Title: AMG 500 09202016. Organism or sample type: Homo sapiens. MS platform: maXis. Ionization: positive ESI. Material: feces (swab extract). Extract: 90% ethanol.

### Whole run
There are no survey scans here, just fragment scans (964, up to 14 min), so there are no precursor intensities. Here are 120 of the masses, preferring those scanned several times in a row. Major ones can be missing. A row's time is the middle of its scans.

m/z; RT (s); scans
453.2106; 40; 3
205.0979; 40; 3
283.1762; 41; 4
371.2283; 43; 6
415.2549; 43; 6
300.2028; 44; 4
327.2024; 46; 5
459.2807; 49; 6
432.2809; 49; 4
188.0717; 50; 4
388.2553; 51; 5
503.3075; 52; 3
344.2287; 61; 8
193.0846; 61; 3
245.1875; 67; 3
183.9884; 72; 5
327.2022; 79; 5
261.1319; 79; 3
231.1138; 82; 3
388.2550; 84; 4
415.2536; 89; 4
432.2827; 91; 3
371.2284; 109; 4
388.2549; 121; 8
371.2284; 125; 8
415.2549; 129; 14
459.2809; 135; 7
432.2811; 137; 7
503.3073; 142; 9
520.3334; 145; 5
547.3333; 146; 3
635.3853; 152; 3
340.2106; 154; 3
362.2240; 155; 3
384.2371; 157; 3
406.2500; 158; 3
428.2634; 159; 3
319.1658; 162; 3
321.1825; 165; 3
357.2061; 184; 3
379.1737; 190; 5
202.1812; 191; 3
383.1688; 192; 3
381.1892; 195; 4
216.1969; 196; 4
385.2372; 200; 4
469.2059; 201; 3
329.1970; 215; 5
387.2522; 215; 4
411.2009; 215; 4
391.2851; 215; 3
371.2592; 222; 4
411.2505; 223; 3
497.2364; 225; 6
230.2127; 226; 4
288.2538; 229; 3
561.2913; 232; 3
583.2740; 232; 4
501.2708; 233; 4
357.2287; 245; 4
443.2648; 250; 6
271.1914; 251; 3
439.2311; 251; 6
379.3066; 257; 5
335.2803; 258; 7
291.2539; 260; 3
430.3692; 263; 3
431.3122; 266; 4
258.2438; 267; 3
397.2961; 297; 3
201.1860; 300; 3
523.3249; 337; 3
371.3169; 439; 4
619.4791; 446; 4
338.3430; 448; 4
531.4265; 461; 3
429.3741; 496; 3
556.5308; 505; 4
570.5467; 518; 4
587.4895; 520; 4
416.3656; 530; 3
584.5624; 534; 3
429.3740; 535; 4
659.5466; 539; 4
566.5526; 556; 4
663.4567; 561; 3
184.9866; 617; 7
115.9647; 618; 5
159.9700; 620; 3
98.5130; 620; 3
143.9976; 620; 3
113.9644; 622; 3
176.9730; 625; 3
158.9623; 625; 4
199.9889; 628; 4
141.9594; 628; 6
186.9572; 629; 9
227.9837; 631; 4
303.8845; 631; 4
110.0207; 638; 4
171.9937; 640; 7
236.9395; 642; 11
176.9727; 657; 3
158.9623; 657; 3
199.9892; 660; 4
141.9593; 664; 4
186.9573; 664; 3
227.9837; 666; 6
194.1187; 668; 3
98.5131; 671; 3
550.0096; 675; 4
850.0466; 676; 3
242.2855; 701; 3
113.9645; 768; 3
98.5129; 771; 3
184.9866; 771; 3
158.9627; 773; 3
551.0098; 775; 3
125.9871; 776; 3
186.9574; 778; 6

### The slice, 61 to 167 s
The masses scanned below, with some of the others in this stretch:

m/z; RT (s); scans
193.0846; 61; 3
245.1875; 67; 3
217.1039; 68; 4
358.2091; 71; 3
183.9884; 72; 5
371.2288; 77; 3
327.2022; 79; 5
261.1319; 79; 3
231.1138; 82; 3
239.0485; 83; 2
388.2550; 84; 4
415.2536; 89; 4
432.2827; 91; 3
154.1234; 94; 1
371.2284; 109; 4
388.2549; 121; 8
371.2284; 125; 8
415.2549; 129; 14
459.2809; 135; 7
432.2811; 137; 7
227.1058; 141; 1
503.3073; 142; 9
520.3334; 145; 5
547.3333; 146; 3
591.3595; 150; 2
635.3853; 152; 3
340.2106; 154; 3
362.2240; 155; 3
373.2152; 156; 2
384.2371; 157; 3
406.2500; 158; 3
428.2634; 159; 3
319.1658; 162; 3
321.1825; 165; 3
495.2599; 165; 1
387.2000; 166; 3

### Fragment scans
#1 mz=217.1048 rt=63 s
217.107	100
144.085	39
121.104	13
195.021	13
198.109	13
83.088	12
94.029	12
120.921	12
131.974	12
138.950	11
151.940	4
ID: Best ion formula, uncertain: C9H14N4NaO+. This scan alone may not settle the call.

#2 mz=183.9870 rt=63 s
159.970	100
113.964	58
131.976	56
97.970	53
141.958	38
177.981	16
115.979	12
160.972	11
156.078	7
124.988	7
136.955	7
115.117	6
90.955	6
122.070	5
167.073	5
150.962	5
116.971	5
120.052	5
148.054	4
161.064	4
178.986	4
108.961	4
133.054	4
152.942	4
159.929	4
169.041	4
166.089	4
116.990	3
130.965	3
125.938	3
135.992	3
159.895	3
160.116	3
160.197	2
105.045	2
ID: Likely inorganic or metal-containing ion. Confidence 0.80.

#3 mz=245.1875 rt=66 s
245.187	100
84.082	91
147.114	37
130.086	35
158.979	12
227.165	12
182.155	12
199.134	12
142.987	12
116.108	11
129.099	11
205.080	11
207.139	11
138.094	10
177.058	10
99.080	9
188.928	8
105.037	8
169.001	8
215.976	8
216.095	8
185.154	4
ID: Likely formula C12H24N2O3 ([M+H]+, ion C12H25N2O3+). This scan alone may not settle the call. Confidence 0.72.
Peak formulas, by exact mass: 84.082: C5H10N+; 116.108: C6H14NO+; 130.086: C6H12NO2+; 147.114: C6H15N2O2+ loss of C6H10O; 182.155: C11H20NO+ loss of CH5NO2; 185.154: C11H21O2+ loss of CH4N2O; 199.134: C11H19O3+ loss of CH6N2; 245.187: C12H25N2O3+ precursor
Possible structures for C12H24N2O3 [M+H]+ (probability): Leucylleucine, CC(C)CC(N)C(=O)NC(CC(C)C)C(=O)O 17%; H-Leu-Ile-OH, CCC(C)C(NC(=O)C(N)CC(C)C)C(=O)O 5%; something else 78%

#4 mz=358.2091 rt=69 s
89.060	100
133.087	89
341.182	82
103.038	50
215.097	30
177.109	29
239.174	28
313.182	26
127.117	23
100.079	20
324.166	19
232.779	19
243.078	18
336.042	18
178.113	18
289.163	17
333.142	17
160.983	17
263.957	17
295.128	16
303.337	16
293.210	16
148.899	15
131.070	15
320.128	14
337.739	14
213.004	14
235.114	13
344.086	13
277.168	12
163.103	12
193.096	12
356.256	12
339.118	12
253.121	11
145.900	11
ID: Best ion formula, uncertain: C18H29N3NaO3+.

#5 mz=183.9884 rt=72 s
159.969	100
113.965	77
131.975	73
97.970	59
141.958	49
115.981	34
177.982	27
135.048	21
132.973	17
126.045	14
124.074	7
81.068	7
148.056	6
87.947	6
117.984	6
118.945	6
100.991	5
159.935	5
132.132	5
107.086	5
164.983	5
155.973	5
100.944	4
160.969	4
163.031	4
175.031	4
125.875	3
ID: Likely inorganic or metal-containing ion. Confidence 0.80.

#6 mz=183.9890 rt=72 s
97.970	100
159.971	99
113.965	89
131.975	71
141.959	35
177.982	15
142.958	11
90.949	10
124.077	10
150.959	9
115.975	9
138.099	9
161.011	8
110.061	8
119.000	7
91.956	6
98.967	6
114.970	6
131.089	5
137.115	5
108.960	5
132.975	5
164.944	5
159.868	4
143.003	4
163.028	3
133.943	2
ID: Likely inorganic or metal-containing ion. Confidence 0.80.

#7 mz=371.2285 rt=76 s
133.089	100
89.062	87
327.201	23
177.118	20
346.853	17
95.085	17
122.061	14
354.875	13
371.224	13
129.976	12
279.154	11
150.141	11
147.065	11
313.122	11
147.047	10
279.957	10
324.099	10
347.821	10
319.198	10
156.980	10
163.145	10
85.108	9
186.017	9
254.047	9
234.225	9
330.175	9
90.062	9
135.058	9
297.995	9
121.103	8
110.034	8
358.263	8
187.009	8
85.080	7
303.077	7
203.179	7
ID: Best ion formula, uncertain: C16H35O9+. Some main peaks are unassigned, so the spectrum may be mixed.

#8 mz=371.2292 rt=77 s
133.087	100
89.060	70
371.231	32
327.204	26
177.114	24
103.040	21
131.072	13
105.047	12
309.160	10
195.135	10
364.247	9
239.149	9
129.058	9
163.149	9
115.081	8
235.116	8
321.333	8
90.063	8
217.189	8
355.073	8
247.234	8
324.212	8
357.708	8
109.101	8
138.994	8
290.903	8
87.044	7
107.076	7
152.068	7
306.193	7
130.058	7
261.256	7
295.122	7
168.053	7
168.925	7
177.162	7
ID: Best ion formula, uncertain: C16H35O9+. This scan alone may not settle the call. Confidence 0.75.
Peak formulas, by exact mass: 87.044: C4H7O2+; 89.060: C4H9O2+; 103.040: C4H7O3+; 109.101: C8H13+; 131.072: C6H11O3+; 133.087: C6H13O3+; 163.149: C12H19+; 177.114: C8H17O4+; 239.149: C10H23O6+; 327.204: C14H31O8+ loss of C2H4O; 371.231: C16H35O9+ precursor

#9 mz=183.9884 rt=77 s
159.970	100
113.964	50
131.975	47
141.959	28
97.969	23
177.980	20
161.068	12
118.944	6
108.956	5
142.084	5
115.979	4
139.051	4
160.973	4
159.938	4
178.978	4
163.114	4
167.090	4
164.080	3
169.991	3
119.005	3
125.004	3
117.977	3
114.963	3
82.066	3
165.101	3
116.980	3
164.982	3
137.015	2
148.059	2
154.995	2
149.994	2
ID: Likely inorganic or metal-containing ion. Confidence 0.80.

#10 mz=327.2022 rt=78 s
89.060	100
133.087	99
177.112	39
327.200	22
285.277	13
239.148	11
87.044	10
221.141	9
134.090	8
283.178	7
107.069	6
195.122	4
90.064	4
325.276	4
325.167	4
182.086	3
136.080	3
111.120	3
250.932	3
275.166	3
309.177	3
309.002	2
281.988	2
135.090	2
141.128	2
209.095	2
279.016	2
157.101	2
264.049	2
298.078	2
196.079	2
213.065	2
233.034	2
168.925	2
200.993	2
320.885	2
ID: [M+H]+ of C14H30O8; best candidate, uncertain: heptaethylene glycol, OCCOCCOCCOCCOCCOCCOCCO. This scan alone may not settle the call. Confidence 0.52.
Peak formulas, by exact mass: 87.044: C4H7O2+; 89.060: C4H9O2+; 133.087: C6H13O3+; 221.141: C10H21O5+; 283.178: C12H27O7+ loss of C2H4O; 327.200: C14H31O8+ precursor
Possible structures for C14H30O8 [M+H]+ (probability): heptaethylene glycol, OCCOCCOCCOCCOCCOCCOCCO 52%; something else 48%

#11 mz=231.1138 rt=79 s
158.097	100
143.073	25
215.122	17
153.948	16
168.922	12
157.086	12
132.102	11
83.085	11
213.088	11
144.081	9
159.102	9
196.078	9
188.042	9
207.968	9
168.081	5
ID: Likely formula C13H14N2O2 ([M+H]+, ion C13H15N2O2+). Confidence 0.71.
Peak formulas, by exact mass: 83.085: C6H11+; 143.073: C10H9N+•; 144.081: C10H10N+ loss of C3H5NO2; 158.097: C11H12N+ loss of C2H3NO2; 168.081: C12H10N+ loss of CH5NO2; 196.078: C13H10NO+ loss of H2O + NH3

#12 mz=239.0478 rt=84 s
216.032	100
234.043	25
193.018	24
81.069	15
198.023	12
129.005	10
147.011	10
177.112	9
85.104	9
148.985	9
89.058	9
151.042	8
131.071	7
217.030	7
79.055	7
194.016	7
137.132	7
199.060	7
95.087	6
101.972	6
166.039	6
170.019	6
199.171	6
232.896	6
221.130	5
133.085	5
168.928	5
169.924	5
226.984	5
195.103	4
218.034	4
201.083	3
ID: By mass alone: 95.087 C7H11+, 79.055 C6H7+.

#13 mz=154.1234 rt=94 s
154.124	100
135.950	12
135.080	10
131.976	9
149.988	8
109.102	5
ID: Best ion formula, uncertain: C9H16NO+. May be an in-source fragment.

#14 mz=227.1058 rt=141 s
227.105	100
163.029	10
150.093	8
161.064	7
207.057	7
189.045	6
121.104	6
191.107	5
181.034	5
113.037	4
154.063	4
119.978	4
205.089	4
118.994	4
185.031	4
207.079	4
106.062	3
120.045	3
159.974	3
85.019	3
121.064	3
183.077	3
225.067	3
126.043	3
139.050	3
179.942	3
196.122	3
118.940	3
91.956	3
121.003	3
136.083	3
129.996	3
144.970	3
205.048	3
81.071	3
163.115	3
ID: By mass alone: 150.093 C9H12NO+, 81.071 C6H9+.

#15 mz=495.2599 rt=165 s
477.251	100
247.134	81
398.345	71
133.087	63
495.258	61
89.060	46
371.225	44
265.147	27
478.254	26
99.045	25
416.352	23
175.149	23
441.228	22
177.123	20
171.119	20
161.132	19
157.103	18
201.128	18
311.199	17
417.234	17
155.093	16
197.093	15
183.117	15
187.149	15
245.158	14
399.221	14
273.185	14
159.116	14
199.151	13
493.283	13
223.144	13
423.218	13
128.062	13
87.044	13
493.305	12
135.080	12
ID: Likely formula C26H38O9 ([M+H]+, ion C26H39O9+). This scan alone may not settle the call. Confidence 0.73.
Peak formulas, by exact mass: 87.044: C4H7O2+; 89.060: C4H9O2+; 99.045: C5H7O2+; 128.062: C10H8+•; 133.087: C6H13O3+; 157.103: C12H13+; 161.132: C12H17+; 175.149: C13H19+; 183.117: C14H15+; 187.149: C14H19+; 201.128: C14H17O+; 247.134: C15H19O3+; 273.185: C18H25O2+; 371.225: C23H31O4+; 399.221: C24H31O5+; 423.218: C26H31O5+; 441.228: C26H33O6+ loss of 3 H2O; 477.251: C26H37O8+ loss of H2O; 495.258: C26H39O9+ precursor

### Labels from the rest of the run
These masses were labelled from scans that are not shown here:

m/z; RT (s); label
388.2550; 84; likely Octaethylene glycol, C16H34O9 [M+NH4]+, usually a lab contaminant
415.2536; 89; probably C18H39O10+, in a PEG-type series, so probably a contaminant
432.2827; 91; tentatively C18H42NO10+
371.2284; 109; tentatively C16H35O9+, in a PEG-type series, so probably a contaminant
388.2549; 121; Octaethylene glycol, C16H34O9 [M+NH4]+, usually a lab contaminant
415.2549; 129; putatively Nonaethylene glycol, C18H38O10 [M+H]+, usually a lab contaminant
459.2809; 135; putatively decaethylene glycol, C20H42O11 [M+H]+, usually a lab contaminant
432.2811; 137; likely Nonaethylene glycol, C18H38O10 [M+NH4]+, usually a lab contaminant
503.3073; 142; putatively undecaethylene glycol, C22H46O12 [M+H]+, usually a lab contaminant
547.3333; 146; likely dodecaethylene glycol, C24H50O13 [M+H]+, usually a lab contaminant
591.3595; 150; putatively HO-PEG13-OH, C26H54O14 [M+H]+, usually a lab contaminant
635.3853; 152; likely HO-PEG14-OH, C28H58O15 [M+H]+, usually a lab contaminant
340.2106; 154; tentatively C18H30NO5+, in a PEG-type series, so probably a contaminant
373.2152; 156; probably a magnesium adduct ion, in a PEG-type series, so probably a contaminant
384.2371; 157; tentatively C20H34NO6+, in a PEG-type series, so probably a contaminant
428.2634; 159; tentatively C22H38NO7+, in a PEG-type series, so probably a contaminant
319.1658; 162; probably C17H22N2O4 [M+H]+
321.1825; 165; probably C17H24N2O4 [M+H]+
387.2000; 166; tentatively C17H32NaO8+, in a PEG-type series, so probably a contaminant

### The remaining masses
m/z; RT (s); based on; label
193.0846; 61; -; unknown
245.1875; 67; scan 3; probably C12H24N2O3 [M+H]+
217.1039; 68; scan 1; tentatively C9H14N4NaO+
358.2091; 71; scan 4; tentatively C18H29N3NaO3+
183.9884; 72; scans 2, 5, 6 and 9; probably an inorganic or metal-containing ion
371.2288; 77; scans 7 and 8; tentatively C16H35O9+ (the spectrum may be mixed), in a PEG-type series, so probably a contaminant
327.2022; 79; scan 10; tentatively heptaethylene glycol, C14H30O8 [M+H]+, usually a lab contaminant
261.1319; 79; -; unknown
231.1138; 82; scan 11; probably C13H14N2O2 [M+H]+
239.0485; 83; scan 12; unknown
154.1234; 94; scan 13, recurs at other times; tentatively C9H16NO+ (perhaps background, or a peak's tail)
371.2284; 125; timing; probably [M+H]+ of the molecule that gives 388.2549 (Octaethylene glycol), usually a lab contaminant
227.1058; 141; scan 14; unknown
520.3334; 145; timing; probably [M+NH4]+ of the molecule that gives 503.3073 (putatively undecaethylene glycol), usually a lab contaminant
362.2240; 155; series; likely a PEG-type polymer or detergent, one of a series 44.026 Da apart in neutral mass
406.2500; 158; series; likely a PEG-type polymer or detergent, one of a series 44.026 Da apart in neutral mass
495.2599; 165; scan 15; probably C26H38O9 [M+H]+

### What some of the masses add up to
- At 121 s, 2 masses probably come from one molecule, Octaethylene glycol (C16H34O9), usually a lab contaminant: 388.2549 [M+NH4]+ and 371.2284 [M+H]+.
- At 142 s, 2 masses probably come from one molecule, putatively undecaethylene glycol (C22H46O12), usually a lab contaminant: 503.3073 [M+H]+ and 520.3334 [M+NH4]+.